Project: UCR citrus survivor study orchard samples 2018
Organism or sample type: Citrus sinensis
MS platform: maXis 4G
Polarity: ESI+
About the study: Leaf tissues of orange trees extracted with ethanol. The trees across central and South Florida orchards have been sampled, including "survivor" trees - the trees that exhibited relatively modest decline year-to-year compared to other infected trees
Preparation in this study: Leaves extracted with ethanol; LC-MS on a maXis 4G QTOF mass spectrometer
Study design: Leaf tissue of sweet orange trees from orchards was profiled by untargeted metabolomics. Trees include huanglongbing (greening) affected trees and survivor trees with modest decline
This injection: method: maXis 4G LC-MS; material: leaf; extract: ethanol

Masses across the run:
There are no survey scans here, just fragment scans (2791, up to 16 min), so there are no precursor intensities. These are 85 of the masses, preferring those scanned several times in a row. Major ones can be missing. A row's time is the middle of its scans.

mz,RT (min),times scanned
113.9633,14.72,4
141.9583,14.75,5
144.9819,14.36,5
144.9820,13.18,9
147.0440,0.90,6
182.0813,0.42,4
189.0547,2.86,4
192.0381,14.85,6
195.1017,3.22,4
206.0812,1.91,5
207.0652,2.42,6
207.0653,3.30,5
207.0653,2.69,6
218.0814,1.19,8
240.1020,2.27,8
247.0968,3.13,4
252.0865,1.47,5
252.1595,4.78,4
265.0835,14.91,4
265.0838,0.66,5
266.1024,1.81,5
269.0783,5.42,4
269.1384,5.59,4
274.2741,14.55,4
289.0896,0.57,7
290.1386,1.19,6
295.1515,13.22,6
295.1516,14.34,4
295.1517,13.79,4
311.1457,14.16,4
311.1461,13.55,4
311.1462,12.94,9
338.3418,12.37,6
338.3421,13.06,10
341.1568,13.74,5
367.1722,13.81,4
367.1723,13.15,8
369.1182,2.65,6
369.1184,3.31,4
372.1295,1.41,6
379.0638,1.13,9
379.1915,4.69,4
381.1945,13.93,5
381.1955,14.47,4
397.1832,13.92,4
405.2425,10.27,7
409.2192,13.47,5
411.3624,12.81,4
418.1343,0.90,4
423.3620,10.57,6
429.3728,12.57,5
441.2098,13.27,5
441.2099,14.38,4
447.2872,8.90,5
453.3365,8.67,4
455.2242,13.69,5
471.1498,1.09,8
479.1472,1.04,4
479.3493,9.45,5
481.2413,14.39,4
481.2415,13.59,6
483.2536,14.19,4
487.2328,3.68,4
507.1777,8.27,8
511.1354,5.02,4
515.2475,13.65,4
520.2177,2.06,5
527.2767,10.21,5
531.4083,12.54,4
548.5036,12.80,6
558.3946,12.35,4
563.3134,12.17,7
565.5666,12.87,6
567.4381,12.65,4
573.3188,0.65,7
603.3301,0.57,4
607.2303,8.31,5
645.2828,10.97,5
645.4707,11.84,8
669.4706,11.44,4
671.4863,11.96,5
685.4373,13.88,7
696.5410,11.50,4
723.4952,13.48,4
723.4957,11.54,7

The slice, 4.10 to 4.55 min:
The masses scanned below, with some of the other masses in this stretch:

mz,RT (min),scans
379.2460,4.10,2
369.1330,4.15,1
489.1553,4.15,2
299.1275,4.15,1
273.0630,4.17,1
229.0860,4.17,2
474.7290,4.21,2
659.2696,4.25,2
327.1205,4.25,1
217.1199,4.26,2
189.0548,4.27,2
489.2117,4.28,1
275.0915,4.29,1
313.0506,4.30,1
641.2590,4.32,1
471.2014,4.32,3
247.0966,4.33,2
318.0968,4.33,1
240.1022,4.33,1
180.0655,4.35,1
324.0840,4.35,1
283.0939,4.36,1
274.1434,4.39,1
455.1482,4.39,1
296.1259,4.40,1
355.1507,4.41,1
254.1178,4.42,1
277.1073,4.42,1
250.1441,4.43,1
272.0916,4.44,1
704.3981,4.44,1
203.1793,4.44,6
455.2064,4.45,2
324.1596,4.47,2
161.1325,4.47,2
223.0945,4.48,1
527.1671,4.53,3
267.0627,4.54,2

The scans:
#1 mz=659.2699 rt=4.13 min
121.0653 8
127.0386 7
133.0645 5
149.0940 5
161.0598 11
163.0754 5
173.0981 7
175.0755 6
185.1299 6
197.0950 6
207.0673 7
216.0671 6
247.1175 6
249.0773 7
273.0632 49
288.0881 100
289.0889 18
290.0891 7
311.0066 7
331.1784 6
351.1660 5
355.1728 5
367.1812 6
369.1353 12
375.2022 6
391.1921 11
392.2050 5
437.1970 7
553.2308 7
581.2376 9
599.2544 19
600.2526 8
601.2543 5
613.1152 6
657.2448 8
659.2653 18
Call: Low-mass fragments fit 127.0386 C6H7O3+. Formula: undetermined. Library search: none.

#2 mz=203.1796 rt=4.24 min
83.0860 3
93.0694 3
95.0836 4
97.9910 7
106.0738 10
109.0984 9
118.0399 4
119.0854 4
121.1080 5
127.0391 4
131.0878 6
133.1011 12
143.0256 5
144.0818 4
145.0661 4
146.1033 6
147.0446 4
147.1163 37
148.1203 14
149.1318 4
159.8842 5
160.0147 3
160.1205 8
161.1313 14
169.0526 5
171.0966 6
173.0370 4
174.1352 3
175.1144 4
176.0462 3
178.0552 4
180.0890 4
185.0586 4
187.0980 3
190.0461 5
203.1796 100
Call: Composition C15H23+; not identified further.

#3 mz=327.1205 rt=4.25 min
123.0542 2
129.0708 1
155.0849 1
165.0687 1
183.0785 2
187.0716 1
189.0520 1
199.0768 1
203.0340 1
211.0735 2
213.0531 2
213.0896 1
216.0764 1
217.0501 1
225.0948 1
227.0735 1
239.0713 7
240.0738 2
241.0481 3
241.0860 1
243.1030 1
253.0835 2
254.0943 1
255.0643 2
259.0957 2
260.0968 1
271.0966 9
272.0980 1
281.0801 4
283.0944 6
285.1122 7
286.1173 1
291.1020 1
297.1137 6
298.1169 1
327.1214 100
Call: Reads as metal adduct ion.

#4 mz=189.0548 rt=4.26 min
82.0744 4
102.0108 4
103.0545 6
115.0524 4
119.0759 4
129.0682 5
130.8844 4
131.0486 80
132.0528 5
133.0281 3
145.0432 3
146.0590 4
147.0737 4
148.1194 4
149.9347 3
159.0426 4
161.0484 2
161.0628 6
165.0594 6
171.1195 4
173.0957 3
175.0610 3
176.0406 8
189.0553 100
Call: Best ion formula, uncertain: C11H9O3+. A better scan would help confirm this.
Peak formulas, by exact mass:
- m/z 103.0545 C8H7+ (loss of C3H2O3)
- m/z 131.0486 C9H7O+ (loss of C2H2O2)
- m/z 189.0553 C11H9O3+ (precursor)

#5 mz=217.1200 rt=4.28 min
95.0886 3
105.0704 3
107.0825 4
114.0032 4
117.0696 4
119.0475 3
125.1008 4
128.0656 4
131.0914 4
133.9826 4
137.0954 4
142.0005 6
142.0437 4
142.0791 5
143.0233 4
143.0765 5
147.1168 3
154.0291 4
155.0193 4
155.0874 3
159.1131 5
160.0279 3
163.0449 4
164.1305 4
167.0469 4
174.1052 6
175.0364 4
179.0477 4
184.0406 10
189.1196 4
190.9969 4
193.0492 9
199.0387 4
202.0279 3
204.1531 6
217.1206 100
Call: Composition C12H18NaO2+; not identified further. Another ion of the same compound would help confirm this.

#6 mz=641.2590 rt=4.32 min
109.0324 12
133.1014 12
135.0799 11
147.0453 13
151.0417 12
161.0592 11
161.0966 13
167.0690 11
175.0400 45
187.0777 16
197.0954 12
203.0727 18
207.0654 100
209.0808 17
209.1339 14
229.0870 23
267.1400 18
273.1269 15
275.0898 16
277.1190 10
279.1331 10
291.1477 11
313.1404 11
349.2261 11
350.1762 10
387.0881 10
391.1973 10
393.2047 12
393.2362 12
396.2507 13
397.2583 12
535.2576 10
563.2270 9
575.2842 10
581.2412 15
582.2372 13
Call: Low-mass fragments fit 133.1014 C10H13+. Formula: undetermined. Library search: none.

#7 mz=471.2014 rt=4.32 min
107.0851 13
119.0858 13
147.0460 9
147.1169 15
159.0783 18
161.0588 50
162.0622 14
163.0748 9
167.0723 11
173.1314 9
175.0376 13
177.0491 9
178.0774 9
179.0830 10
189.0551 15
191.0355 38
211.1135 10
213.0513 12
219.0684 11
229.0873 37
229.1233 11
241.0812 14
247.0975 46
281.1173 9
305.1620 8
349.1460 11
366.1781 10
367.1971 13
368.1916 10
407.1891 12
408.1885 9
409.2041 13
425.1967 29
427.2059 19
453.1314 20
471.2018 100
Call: Composition C26H31O8+; not identified further. A better scan would help confirm this.

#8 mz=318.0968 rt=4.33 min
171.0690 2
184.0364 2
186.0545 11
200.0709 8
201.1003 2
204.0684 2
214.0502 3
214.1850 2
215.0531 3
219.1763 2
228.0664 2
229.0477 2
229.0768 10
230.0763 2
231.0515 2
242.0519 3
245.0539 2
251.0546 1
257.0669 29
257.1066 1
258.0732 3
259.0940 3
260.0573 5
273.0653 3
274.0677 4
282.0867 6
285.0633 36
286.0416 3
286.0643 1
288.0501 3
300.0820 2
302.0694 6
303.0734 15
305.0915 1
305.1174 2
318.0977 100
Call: Ion C16H16NO6+, likely [M+H]+ of C16H15NO6; structure open.
Peak formulas, by exact mass:
- m/z 186.0545 C11H8NO2+ (loss of C5H8O4)
- m/z 200.0709 C12H10NO2+ (loss of C4H6O4)
- m/z 214.0502 C12H8NO3+ (loss of C4H8O3)
- m/z 251.0546 C12H11O6+ (loss of C4H5N)
- m/z 257.0669 C14H11NO4+•
- m/z 285.0633 C15H11NO5+•
- m/z 288.0501 C14H10NO6+ (loss of C2H6)
- m/z 303.0734 C15H13NO6+•
- m/z 318.0977 C16H16NO6+ (precursor)

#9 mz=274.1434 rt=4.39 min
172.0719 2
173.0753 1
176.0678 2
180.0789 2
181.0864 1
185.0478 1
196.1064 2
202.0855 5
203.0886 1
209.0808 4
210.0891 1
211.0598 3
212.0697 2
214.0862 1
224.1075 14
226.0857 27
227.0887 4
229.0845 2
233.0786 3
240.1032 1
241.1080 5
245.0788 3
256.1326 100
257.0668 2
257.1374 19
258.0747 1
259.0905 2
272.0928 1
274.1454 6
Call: Ion C16H20NO3+, likely [M+H]+ of C16H19NO3; structure open. Likely class: Quinolines and derivatives. A better scan would help confirm this.
Peak formulas, by exact mass:
- m/z 202.0855 C12H12NO2+ (loss of C4H8O)
- m/z 224.1075 C15H14NO+
- m/z 226.0857 C14H12NO2+
- m/z 256.1326 C16H18NO2+ (loss of H2O)
- m/z 274.1454 C16H20NO3+ (precursor)

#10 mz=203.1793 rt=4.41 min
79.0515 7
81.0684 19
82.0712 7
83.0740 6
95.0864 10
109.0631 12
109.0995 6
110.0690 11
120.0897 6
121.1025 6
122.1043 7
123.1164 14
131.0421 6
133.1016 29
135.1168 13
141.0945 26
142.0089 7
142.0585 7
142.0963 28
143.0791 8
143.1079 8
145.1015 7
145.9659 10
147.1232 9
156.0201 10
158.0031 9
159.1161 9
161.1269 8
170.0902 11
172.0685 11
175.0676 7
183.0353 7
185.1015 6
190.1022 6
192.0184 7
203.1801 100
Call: Composition C15H23+; not identified further.

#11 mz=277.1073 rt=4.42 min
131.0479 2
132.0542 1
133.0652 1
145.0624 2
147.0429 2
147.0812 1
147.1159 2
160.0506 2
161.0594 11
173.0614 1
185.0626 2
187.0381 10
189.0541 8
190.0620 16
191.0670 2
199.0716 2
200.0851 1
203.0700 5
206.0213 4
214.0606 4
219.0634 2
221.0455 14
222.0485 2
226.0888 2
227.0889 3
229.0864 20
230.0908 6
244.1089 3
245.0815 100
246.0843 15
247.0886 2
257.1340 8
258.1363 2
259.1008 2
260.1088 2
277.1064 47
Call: Ion C15H17O5+, likely [M+H]+ of C15H16O5; structure open. Likely class: Coumarins and derivatives.
Peak formulas, by exact mass:
- m/z 161.0594 C10H9O2+ (loss of C5H8O3)
- m/z 187.0381 C11H7O3+ (loss of C4H10O2)
- m/z 189.0541 C11H9O3+ (loss of C4H8O2)
- m/z 190.0620 C11H10O3+•
- m/z 203.0700 C12H11O3+ (loss of C3H6O2)
- m/z 229.0864 C14H13O3+ (loss of CH4O2)
- m/z 245.0815 C14H13O4+ (loss of CH4O)
- m/z 277.1064 C15H17O5+ (precursor)

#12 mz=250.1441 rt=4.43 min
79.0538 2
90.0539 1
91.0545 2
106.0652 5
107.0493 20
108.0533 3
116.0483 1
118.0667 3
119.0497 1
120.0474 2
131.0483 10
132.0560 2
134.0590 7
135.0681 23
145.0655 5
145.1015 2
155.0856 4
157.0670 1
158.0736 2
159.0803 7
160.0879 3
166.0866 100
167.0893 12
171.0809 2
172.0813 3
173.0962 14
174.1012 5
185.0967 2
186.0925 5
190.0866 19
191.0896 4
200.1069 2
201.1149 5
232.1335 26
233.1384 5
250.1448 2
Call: Composition C14H20NO3+; not identified further.
Peak formulas, by exact mass:
- m/z 106.0652 C7H8N+ (loss of C7H12O3)
- m/z 107.0493 C7H7O+ (loss of C7H13NO2)
- m/z 131.0483 C9H7O+ (loss of C5H13NO2)
- m/z 134.0590 C8H8NO+ (loss of C6H12O2)
- m/z 135.0681 C8H9NO+•
- m/z 145.0655 C10H9O+ (loss of C4H11NO2)
- m/z 159.0803 C11H11O+ (loss of C3H9NO2)
- m/z 166.0866 C9H12NO2+ (loss of C5H8O)
- m/z 173.0962 C12H13O+ (loss of C2H7NO2)
- m/z 190.0866 C11H12NO2+ (loss of C3H8O)
- m/z 232.1335 C14H18NO2+ (loss of H2O)
- m/z 250.1448 C14H20NO3+ (precursor)

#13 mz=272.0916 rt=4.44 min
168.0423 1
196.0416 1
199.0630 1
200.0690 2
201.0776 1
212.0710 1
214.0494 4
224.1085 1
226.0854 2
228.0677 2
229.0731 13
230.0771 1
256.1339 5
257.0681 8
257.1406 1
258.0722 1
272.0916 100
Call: Ion C15H14NO4+, likely [M+H]+ of C15H13NO4; structure open.
Ranked candidates for C15H13NO4 [M+H]+:
- 0.09 6,8-dimethoxy-3-methyl-9H-carbazole-1,4-dione, COc1cc(OC)c2[nH]c3c(c2c1)C(=O)C(C)=CC3=O
- 0.07 5,7-dimethoxy-3-methyl-9H-carbazole-1,4-dione, COc1cc(OC)c2c3c([nH]c2c1)C(=O)C=C(C)C3=O
- 0.04 3,6-dimethoxy-2-methyl-9H-carbazole-1,4-dione, COC1=C(C)C(=O)c2[nH]c3ccc(OC)cc3c2C1=O
- 0.03 8-hydroxy-3,7-dimethoxy-4-methylindeno[1,2-b]pyridin-5-one, COc1cc2c(cc1O)-c1ncc(OC)c(C)c1C2=O
- 0.77 none of these
Peak formulas, by exact mass:
- m/z 212.0710 C13H10NO2+ (loss of C2H4O2)
- m/z 214.0494 C12H8NO3+ (loss of C3H6O)
- m/z 226.0854 C14H12NO2+ (loss of CH2O2)
- m/z 229.0731 C13H11NO3+•
- m/z 257.0681 C14H11NO4+•
- m/z 272.0916 C15H14NO4+ (precursor)

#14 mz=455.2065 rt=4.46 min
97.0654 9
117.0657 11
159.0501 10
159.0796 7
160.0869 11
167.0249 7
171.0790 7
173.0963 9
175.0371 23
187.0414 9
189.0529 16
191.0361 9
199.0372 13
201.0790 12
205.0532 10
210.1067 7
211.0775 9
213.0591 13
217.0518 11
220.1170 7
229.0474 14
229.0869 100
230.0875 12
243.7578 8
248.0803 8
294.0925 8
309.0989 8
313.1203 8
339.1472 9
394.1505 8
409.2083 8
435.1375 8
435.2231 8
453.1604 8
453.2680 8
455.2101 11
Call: Low-mass fragments fit 117.0657 C4H9N2O2+. Formula: undetermined. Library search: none.

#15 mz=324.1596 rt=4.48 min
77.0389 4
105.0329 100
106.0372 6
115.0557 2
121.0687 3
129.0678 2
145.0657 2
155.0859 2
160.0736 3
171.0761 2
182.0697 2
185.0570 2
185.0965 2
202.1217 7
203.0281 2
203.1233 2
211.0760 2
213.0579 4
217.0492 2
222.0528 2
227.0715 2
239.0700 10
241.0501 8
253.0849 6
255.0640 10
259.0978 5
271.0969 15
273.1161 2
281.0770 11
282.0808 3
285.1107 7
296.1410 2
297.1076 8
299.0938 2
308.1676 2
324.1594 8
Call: Best ion formula, uncertain: C20H22NO3+. A better scan would help confirm this.
Peak formulas, by exact mass:
- m/z 105.0329 C7H5O+
- m/z 202.1217 C13H16NO+ (loss of C7H6O2)
- m/z 239.0700 C15H11O3+ (loss of C5H11N)
- m/z 253.0849 C16H13O3+ (loss of C4H9N)
- m/z 324.1594 C20H22NO3+ (precursor)

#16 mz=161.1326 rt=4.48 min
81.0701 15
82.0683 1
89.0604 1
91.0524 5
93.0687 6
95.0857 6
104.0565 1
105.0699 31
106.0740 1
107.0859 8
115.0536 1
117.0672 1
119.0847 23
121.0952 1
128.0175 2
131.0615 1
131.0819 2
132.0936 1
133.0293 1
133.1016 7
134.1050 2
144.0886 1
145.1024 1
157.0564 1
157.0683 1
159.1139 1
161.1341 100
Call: Neutral losses: C2H4 to 133.1016, C3H6 to 119.0847, C4H8 to 105.0699, C5H8 to 93.0687. Ranked ion formulas (unconfirmed): C12H17+ 0.92. Assuming C12H17+: fragment formulas: 133.1016 C10H13+, 119.0847 C9H11+, 107.0859 C8H11+, 105.0699 C8H9+, 95.0857 C7H11+, 81.0701 C6H9+. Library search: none.

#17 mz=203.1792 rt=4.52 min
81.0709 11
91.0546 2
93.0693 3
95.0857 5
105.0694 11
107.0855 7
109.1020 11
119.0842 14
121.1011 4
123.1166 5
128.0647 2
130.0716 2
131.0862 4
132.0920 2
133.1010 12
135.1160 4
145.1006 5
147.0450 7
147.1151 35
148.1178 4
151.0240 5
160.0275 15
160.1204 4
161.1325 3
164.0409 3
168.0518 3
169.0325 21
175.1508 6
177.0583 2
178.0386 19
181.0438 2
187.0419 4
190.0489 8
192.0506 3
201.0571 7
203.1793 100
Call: Composition C15H23+; not identified further. A better scan would help confirm this.

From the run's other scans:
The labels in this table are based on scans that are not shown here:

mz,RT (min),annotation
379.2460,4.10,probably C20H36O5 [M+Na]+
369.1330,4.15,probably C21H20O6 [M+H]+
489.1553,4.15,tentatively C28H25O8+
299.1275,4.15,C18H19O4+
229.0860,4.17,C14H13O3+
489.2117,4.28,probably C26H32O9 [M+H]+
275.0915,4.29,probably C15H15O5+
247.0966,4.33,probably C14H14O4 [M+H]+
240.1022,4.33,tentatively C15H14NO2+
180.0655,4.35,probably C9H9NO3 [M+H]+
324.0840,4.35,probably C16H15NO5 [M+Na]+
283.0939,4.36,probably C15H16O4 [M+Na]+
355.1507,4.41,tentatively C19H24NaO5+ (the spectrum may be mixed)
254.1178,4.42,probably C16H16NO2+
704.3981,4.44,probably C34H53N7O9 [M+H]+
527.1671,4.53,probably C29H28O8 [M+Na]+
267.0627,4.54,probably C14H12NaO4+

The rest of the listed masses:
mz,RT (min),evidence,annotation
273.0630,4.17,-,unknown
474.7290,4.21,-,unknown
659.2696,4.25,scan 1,unknown
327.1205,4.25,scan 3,probably a metal adduct ion
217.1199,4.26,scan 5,probably C12H18NaO2+
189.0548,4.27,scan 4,tentatively C11H9O3+
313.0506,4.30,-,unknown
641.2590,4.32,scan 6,unknown
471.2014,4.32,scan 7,probably C26H31O8+
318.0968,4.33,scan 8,probably C16H15NO6 [M+H]+
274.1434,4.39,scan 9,probably C16H19NO3 [M+H]+
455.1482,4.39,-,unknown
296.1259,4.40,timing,probably [M+Na]+ of the molecule that gives 274.1434 (C16H19NO3)
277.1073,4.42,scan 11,probably C15H16O5 [M+H]+
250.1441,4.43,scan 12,C14H20NO3+
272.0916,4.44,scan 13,probably C15H13NO4 [M+H]+
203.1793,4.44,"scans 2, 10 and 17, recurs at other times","probably C15H23+ (perhaps background, or a peak's tail)"
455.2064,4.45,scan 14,unknown
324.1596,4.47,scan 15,tentatively C20H22NO3+
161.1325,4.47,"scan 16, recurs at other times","unknown (perhaps background, or a peak's tail)"
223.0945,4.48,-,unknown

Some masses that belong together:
- At 4.39 min, 2 masses probably come from one molecule, C16H19NO3: 274.1434 [M+H]+ and 296.1259 [M+Na]+.